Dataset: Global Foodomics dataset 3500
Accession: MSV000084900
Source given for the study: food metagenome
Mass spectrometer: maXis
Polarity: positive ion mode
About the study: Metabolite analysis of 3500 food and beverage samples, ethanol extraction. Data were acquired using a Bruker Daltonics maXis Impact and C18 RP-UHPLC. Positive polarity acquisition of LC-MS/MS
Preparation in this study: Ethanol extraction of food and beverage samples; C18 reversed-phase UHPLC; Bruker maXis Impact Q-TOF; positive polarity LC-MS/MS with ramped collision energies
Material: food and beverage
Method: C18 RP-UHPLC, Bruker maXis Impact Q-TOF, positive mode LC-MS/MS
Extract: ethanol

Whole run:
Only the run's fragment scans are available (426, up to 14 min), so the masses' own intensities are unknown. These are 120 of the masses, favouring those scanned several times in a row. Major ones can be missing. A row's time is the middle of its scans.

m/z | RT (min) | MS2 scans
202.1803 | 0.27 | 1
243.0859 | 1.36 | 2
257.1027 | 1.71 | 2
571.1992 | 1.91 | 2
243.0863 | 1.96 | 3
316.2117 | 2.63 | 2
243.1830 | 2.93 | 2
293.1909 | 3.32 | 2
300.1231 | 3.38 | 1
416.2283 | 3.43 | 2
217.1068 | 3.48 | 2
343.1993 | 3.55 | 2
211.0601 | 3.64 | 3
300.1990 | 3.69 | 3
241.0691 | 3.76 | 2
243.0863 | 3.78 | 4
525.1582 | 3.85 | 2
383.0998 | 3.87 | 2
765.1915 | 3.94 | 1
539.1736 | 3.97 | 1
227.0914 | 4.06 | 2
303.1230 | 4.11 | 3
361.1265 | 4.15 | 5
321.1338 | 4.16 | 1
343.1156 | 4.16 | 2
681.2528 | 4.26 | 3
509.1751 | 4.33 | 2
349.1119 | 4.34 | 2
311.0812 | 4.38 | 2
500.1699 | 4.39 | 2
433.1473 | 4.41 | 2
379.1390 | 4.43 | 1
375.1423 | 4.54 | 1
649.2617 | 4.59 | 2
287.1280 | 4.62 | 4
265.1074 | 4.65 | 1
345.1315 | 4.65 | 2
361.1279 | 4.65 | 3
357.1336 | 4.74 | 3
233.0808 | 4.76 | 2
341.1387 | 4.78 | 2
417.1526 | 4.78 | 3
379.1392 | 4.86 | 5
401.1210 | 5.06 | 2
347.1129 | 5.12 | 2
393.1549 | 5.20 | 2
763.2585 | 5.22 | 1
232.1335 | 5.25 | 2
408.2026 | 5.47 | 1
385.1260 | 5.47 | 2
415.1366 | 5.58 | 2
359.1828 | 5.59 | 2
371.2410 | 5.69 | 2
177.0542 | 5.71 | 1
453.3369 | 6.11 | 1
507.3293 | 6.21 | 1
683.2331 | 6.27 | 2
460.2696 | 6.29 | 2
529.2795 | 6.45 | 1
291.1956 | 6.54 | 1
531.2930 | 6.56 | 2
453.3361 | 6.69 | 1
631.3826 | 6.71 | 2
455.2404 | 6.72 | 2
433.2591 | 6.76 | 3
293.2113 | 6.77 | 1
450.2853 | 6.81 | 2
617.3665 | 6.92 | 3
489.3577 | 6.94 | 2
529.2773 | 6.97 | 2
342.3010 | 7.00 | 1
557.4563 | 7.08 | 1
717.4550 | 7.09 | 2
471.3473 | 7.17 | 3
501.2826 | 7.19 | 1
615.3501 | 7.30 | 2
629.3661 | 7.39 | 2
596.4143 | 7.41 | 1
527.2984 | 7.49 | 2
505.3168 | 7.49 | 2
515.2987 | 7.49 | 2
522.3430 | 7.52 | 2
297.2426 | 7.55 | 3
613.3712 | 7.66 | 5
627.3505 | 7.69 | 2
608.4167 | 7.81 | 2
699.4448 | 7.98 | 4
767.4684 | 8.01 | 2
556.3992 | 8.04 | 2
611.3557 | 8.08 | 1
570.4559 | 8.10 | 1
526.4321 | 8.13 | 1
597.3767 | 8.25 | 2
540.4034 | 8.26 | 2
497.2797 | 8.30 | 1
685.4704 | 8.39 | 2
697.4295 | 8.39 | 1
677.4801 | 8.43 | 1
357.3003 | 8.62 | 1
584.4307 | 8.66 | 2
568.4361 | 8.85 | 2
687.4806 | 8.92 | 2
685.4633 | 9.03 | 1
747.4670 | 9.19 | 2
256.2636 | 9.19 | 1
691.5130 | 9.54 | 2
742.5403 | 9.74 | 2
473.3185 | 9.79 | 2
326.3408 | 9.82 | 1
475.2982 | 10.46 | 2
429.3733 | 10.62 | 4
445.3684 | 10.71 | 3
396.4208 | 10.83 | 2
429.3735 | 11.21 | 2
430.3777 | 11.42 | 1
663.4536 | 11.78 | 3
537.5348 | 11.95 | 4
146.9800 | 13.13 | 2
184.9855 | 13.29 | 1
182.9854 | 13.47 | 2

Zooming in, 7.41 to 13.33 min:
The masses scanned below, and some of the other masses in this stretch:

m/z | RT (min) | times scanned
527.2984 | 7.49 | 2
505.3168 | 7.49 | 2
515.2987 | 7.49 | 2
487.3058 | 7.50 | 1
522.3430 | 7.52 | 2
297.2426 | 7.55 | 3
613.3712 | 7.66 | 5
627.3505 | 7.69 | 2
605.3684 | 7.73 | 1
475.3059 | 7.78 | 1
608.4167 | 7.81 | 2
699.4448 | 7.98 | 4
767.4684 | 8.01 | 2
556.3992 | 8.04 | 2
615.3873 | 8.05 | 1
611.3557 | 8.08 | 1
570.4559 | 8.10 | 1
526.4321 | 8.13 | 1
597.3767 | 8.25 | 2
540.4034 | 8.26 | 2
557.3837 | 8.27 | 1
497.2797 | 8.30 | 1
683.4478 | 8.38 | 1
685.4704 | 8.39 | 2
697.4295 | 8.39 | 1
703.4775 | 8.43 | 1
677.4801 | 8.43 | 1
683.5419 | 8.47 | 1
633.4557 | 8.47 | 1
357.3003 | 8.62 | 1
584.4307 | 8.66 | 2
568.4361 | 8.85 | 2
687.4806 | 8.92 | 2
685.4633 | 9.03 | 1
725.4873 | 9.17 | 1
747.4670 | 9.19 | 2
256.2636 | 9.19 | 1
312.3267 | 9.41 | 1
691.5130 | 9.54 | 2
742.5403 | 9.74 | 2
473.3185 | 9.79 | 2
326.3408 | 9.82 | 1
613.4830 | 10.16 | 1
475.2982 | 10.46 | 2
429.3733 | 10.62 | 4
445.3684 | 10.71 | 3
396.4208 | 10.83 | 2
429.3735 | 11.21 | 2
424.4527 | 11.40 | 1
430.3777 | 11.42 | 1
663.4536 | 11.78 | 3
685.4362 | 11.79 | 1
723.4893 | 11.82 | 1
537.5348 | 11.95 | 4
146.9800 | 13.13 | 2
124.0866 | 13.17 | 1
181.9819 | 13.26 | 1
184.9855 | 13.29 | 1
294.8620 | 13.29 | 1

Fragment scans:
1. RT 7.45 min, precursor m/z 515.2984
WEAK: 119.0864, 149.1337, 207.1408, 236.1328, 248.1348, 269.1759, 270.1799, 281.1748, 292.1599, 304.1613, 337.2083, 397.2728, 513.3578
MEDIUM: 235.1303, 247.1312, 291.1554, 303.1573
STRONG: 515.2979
Best ion formula, uncertain: C28H44NaO7+. Confidence 0.79.
Peaks:
  515.2979: precursor
  397.2728: C26H37O3+
  303.1573: C16H24NaO4+
  291.1554: C15H24NaO4+
  281.1748: C16H25O4+
  247.1312: C13H20NaO3+
  235.1303: C12H20NaO3+

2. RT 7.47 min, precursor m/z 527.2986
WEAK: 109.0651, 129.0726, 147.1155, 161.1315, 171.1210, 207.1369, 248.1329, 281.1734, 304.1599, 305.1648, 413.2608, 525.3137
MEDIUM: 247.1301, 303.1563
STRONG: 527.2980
Best ion formula, uncertain: C29H44NaO7+. Confidence 0.65.
Peaks:
  527.2980: precursor
  303.1563: C16H24NaO4+
  281.1734: C16H25O4+
  247.1301: C13H20NaO3+
  207.1369: C13H19O2+
  161.1315: C12H17+

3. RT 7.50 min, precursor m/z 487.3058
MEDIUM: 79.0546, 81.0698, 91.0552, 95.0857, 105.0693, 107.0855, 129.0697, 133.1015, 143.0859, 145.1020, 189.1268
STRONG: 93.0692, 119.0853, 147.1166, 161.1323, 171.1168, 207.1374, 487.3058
Composition C29H43O6+; not identified further. Another ion of the same compound would help confirm this. Confidence 0.93.
Peaks:
  487.3058: precursor
  207.1374: C13H19O2+
  189.1268: C13H17O+
  171.1168: C13H15+
  161.1323: C12H17+
  147.1166: C11H15+
  145.1020: C11H13+
  143.0859: C11H11+
  133.1015: C10H13+
  129.0697: C10H9+
  119.0853: C9H11+
  107.0855: C8H11+
  105.0693: C8H9+
  95.0857: C7H11+
  93.0692: C7H9+
  81.0698: C6H9+
  79.0546: C6H7+

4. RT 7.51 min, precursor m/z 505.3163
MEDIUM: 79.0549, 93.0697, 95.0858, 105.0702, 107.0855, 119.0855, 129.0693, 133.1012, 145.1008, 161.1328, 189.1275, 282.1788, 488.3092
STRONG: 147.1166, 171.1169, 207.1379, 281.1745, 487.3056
Composition C29H45O7+; not identified further. Confidence 0.96.
Peaks:
  487.3056: C29H43O6+ (loss of H2O)
  281.1745: C16H25O4+
  207.1379: C13H19O2+
  189.1275: C13H17O+
  171.1169: C13H15+
  161.1328: C12H17+
  147.1166: C11H15+
  145.1008: C11H13+
  133.1012: C10H13+
  129.0693: C10H9+
  119.0855: C9H11+
  107.0855: C8H11+
  105.0702: C8H9+
  95.0858: C7H11+
  93.0697: C7H9+
  79.0549: C6H7+

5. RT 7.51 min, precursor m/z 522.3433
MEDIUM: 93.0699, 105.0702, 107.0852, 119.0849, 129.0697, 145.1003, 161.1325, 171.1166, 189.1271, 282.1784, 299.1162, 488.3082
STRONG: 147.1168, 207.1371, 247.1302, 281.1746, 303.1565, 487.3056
Best ion formula, uncertain: C29H48NO7+. Another ion of the same compound would help confirm this. Confidence 0.86.
Peaks:
  487.3056: C29H43O6+ (loss of H2O + NH3)
  281.1746: C16H25O4+
  207.1371: C13H19O2+
  189.1271: C13H17O+
  171.1166: C13H15+
  161.1325: C12H17+
  147.1168: C11H15+
  145.1003: C11H13+
  129.0697: C10H9+
  119.0849: C9H11+
  107.0852: C8H11+
  105.0702: C8H9+
  93.0699: C7H9+

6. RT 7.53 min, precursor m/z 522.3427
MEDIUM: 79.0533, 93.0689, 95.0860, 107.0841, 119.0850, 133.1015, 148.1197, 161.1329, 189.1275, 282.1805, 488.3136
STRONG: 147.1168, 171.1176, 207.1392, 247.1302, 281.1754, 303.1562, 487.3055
Best ion formula, uncertain: C29H48NO7+. Another ion of the same compound would help confirm this. Confidence 0.87.
Peaks:
  487.3055: C29H43O6+ (loss of H2O + NH3)
  281.1754: C16H25O4+
  189.1275: C13H17O+
  171.1176: C13H15+
  161.1329: C12H17+
  147.1168: C11H15+
  133.1015: C10H13+
  119.0850: C9H11+
  95.0860: C7H11+
  93.0689: C7H9+
  79.0533: C6H7+

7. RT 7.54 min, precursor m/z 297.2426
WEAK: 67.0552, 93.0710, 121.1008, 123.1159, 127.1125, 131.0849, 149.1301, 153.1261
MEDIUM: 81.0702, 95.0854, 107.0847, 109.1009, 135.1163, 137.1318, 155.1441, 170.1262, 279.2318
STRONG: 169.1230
Composition C18H33O3+; not identified further. Confidence 1.00.
Peaks:
  279.2318: C18H31O2+ (loss of H2O)
  169.1230: C10H17O2+
  137.1318: C10H17+
  135.1163: C10H15+
  131.0849: C10H11+
  127.1125: C8H15O+
  123.1159: C9H15+
  121.1008: C9H13+
  109.1009: C8H13+
  107.0847: C8H11+
  95.0854: C7H11+
  81.0702: C6H9+

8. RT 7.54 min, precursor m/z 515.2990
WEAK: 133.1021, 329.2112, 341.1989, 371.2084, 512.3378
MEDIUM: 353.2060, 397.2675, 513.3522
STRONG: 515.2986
Best ion formula, uncertain: C28H44NaO7+. A better scan would help confirm this.

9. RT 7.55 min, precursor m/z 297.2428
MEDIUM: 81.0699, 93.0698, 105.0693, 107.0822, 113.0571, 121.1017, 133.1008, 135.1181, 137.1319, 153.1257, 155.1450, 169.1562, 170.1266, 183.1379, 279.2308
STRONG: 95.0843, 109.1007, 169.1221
Composition C18H33O3+; not identified further. Confidence 1.00.
Peaks:
  279.2308: C18H31O2+ (loss of H2O)
  183.1379: C11H19O2+
  169.1221: C10H17O2+
  137.1319: C10H17+
  133.1008: C10H13+
  121.1017: C9H13+
  109.1007: C8H13+
  105.0693: C8H9+
  93.0698: C7H9+
  81.0699: C6H9+

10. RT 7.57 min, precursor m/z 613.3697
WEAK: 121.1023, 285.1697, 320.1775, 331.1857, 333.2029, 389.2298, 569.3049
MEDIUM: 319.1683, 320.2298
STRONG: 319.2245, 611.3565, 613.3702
Best ion formula, uncertain: C34H54NaO8+. A better scan would help confirm this.

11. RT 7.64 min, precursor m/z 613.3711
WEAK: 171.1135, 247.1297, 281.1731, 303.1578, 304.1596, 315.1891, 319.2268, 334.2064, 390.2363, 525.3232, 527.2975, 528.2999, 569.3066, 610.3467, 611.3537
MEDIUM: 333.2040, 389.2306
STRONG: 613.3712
Ion C34H54NaO8+, likely [M+Na]+ of C34H54O8; structure open. Confidence 0.97.
Peaks:
  613.3712: precursor
  569.3066: C31H46NaO8+ (loss of C3H8)
  333.2040: C18H30NaO4+
  319.2268: C20H31O3+
  303.1578: C18H23O4+
  281.1731: C14H26NaO4+
  247.1297: C13H20NaO3+

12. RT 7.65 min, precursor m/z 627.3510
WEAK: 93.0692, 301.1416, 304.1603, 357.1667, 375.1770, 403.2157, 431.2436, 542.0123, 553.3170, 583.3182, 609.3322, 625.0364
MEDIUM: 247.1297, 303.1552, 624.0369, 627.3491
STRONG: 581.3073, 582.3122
Best ion formula, uncertain: C34H52NaO9+. Confidence 0.78.
Peaks:
  627.3491: precursor
  581.3073: C32H46NaO8+ (loss of C2H6O)
  553.3170: C33H45O7+
  357.1667: C19H26NaO5+
  303.1552: C16H24NaO4+
  301.1416: C16H22NaO4+
  247.1297: C13H20NaO3+

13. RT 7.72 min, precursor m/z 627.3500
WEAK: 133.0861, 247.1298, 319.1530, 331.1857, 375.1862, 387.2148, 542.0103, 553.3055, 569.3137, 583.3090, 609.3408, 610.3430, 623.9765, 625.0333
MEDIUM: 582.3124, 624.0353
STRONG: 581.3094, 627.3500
Ion C34H52NaO9+, likely [M+Na]+ of C34H52O9; structure open. Confidence 0.70.
Peaks:
  627.3500: precursor
  581.3094: C32H46NaO8+ (loss of C2H6O)

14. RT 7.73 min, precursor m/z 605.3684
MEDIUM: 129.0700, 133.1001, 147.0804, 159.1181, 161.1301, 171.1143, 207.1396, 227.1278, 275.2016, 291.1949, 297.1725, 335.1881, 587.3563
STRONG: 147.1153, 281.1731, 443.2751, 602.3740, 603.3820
Appears at about the same time as scan 13, and the two masses fit one molecule, C34H52O9, as [M+Na]+ there and [M+H]+ here. The ion is then C34H53O9+.

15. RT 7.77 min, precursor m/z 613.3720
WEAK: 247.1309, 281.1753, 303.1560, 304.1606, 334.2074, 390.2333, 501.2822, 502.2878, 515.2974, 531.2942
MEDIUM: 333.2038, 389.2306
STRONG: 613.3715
Ion C34H54NaO8+, likely [M+Na]+ of C34H54O8; structure open. Confidence 0.75.
Peaks:
  613.3715: precursor
  515.2974: C28H44NaO7+ (loss of C6H10O)
  333.2038: C18H30NaO4+
  303.1560: C16H24NaO4+
  281.1753: C16H25O4+
  247.1309: C13H20NaO3+

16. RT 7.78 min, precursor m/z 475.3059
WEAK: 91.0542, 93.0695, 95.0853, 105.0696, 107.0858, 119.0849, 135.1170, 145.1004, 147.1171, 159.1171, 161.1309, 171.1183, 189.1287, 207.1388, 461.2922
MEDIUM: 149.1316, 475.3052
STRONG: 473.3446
Best ion formula, uncertain: C28H43O6+. Some main peaks are unassigned, so the spectrum may be mixed.

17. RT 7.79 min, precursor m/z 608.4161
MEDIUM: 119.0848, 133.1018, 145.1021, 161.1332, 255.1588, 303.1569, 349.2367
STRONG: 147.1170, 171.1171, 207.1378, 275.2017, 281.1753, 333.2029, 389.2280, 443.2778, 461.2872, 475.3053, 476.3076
Ion C34H58NO8+, likely [M+NH4]+ of C34H54O8; structure open.

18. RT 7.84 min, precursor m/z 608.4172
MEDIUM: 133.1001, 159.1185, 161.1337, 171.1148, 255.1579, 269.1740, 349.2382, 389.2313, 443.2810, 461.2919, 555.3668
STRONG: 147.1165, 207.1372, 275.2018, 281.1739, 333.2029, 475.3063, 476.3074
Ion C34H58NO8+, likely [M+NH4]+ of C34H54O8; structure open. Confidence 0.73.
Peaks:
  555.3668: C34H51O6+ (loss of 2 H2O + NH3)
  475.3063: C28H43O6+
  389.2313: C23H33O5+
  349.2382: C21H33O4+
  281.1739: C16H25O4+
  269.1740: C15H25O4+
  255.1579: C14H23O4+
  207.1372: C13H19O2+
  147.1165: C11H15+
  133.1001: C10H13+

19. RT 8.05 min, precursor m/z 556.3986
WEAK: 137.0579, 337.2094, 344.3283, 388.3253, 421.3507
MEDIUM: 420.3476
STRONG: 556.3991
Tentative formulas, best first: C27H59NO8P+ 0.11. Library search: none.

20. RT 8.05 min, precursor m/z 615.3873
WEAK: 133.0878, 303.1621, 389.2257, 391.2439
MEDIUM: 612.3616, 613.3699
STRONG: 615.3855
Best ion formula, uncertain: C34H56NaO8+.

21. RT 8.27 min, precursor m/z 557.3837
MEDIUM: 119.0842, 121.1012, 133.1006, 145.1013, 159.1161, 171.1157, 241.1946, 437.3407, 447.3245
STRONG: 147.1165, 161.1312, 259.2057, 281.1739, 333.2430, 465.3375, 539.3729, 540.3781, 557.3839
Composition C34H53O6+; not identified further. Confidence 0.98.
Peaks:
  557.3839: precursor
  539.3729: C34H51O5+ (loss of H2O)
  465.3375: C31H45O3+ (loss of C3H8O3)
  447.3245: C31H43O2+
  437.3407: C30H45O2+
  333.2430: C21H33O3+
  281.1739: C16H25O4+
  259.2057: C18H27O+
  241.1946: C18H25+
  171.1157: C13H15+
  159.1161: C12H15+
  147.1165: C11H15+
  145.1013: C11H13+
  133.1006: C10H13+
  121.1012: C9H13+

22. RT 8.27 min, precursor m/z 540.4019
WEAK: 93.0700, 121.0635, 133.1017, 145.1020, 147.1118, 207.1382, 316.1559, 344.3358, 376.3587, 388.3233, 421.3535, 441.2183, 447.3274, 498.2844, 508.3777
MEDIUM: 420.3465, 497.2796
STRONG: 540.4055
Low-mass fragments fit 133.1017 C10H13+, 93.0700 C7H9+. Formula: undetermined. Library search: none.

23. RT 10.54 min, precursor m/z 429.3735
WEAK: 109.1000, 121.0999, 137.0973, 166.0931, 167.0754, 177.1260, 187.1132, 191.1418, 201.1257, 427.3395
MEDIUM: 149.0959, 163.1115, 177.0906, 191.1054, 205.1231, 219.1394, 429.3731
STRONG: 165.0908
Composition C29H49O2+; not identified further. Confidence 0.94. Class: Prenol lipids. A better scan would help confirm this.
Peaks:
  429.3731: precursor
  177.0906: C11H13O2+
  165.0908: C10H13O2+
  163.1115: C11H15O+
  149.0959: C10H13O+

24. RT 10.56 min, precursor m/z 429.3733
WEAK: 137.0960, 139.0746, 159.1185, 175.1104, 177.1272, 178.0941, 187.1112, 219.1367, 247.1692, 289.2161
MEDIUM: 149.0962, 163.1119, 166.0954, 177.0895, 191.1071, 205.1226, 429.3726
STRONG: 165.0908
Ion C29H49O2+, likely [M+H]+ of C29H48O2; structure open. Confidence 0.72. Class: Prenol lipids.
Peaks:
  429.3726: precursor
  247.1692: C16H23O2+
  205.1226: C13H17O2+
  191.1071: C12H15O2+
  187.1112: C13H15O+
  177.1272: C12H17O+
  165.0908: C10H13O2+
  163.1119: C11H15O+
  149.0962: C10H13O+
  139.0746: C8H11O2+
  137.0960: C9H13O+

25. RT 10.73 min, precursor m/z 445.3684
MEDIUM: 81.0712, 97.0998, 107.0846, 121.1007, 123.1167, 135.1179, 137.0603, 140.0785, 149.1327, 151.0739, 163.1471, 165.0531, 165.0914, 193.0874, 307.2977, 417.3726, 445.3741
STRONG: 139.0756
Composition C29H49O3+; not identified further. Confidence 0.98.
Peaks:
  417.3726: C28H49O2+ (loss of CO)
  165.0914: C10H13O2+
  163.1471: C12H19+
  149.1327: C11H17+
  139.0756: C8H11O2+
  137.0603: C8H9O2+
  123.1167: C9H15+
  121.1007: C9H13+
  107.0846: C8H11+
Ranked candidates for C29H48O3 [M+H]+:
  0.08 Cc1c(C)c2c(c(C=O)c1O)CCC(C)(CCCC(C)CCCC(C)CCCC(C)C)O2
  0.04 CC(=CCC1=C(C)C(=O)C2(C)OC2(C)C1=O)CCCC(C)CCCC(C)CCCC(C)C
  0.88 other

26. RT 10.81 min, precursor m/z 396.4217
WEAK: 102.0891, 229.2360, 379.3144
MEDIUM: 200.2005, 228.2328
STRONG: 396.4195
Best ion formula, uncertain: C26H54NO+. Confidence 0.70.
Peaks:
  396.4195: precursor
  228.2328: C14H30NO+
  200.2005: C12H26NO+
Ranked candidates for C26H53NO [M+H]+:
  0.48 N-dodecyltetradecanamide, CCCCCCCCCCCCCC(=O)NCCCCCCCCCCCC
  0.04 N-tetradecyldodecanamide, CCCCCCCCCCCCCCNC(=O)CCCCCCCCCCC
  0.48 other

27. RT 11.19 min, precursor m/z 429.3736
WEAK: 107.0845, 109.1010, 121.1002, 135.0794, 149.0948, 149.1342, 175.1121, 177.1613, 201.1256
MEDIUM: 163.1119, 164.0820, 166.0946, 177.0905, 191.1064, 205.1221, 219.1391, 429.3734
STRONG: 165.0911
Ion C29H49O2+, likely [M+H]+ of C29H48O2; structure open. Confidence 0.77. Class: Prenol lipids. A better scan would help confirm this.
Peaks:
  429.3734: precursor
  205.1221: C13H17O2+
  191.1064: C12H15O2+
  177.0905: C11H13O2+
  175.1121: C12H15O+
  165.0911: C10H13O2+
  164.0820: C10H12O2+•
  163.1119: C11H15O+
  135.0794: C9H11O+
  109.1010: C8H13+
Ranked candidates for C29H48O2 [M+H]+:
  0.17 Cc1c(C)c2c(c(C)c1O)CCC(C)(C=CCC(C)CCCC(C)CCCC(C)C)O2
  0.05 Cc1c(C)c2c(c(C)c1O)CCC(C)(CCCC(C)CCCC(C)CCC1CC1C)O2
  0.04 C=C(C)C(CCC(C)CCCC(C)C)CCC1(C)CCc2c(C)c(O)c(C)c(C)c2O1
  0.03 CCCCCCCCCCCCCC=CCC1(C)CCc2c(C)c(O)c(C)c(C)c2O1
  0.71 other

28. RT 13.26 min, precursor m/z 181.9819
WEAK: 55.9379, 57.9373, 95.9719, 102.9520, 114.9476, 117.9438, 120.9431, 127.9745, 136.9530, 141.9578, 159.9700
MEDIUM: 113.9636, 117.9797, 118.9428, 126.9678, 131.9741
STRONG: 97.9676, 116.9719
Reads as inorganic or metal-containing ion. Confidence 0.80.

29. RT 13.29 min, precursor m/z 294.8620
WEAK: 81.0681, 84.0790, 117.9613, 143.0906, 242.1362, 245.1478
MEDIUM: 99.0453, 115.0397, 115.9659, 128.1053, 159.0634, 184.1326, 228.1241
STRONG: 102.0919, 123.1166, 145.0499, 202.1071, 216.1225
Formula: undetermined. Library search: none.

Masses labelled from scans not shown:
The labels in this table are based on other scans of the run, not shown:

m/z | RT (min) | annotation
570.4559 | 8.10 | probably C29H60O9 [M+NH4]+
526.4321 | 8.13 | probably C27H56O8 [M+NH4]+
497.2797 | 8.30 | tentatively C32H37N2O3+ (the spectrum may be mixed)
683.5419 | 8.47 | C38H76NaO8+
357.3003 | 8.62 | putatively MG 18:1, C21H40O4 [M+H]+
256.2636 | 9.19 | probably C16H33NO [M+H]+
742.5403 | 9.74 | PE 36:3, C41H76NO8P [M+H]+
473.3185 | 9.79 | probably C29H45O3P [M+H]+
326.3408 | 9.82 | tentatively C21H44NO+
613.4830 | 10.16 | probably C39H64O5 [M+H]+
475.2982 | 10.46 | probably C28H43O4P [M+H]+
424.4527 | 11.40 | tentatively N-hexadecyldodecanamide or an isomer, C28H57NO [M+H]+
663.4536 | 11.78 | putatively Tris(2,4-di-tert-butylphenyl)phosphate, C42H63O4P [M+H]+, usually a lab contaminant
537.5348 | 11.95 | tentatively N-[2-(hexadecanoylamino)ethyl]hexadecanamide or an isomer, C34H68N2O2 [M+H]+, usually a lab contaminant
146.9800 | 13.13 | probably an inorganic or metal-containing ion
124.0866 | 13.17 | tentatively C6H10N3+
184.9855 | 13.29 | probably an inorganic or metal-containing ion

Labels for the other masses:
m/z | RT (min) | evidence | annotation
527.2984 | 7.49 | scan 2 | tentatively C29H44NaO7+
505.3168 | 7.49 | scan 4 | C29H45O7+
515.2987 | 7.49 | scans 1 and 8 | tentatively C28H44NaO7+
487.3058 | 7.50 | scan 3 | probably C29H43O6+
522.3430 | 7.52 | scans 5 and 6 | tentatively C29H48NO7+
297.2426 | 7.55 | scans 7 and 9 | C18H33O3+
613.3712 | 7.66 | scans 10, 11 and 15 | probably C34H54O8 [M+Na]+
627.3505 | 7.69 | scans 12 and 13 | probably C34H52O9 [M+Na]+
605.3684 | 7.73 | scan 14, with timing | probably [M+H]+ of the molecule that gives 627.3505 (C34H52O9)
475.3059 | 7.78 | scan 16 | tentatively C28H43O6+ (the spectrum may be mixed)
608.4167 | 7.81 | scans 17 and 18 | probably C34H54O8 [M+NH4]+
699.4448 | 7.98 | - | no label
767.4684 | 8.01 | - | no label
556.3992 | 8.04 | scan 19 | no label
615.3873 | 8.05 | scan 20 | tentatively C34H56NaO8+
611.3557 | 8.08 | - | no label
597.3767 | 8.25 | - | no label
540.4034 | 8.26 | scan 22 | no label
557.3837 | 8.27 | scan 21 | C34H53O6+
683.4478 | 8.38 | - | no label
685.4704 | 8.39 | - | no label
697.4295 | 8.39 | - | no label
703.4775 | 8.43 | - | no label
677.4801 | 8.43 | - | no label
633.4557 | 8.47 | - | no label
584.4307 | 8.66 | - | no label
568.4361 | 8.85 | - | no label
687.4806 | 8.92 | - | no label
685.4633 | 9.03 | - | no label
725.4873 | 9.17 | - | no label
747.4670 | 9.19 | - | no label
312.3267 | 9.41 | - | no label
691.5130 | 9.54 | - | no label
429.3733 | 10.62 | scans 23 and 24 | probably C29H48O2 [M+H]+
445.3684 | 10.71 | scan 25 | C29H49O3+
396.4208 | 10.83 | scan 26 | tentatively C26H54NO+
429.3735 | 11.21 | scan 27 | probably C29H48O2 [M+H]+
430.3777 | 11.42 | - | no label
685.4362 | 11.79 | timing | probably [M+Na]+ of the molecule that gives 663.4536 (putatively Tris(2,4-di-tert-butylphenyl)phosphate), usually a lab contaminant
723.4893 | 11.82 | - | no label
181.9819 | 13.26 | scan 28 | probably an inorganic or metal-containing ion
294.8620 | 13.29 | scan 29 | no label

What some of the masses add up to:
- At 7.69 min, 2 masses probably come from one molecule, C34H52O9: 627.3505 [M+Na]+ and 605.3684 [M+H]+.
- At 11.78 min, 2 masses probably come from one molecule, putatively Tris(2,4-di-tert-butylphenyl)phosphate (C42H63O4P), usually a lab contaminant: 663.4536 [M+H]+ and 685.4362 [M+Na]+.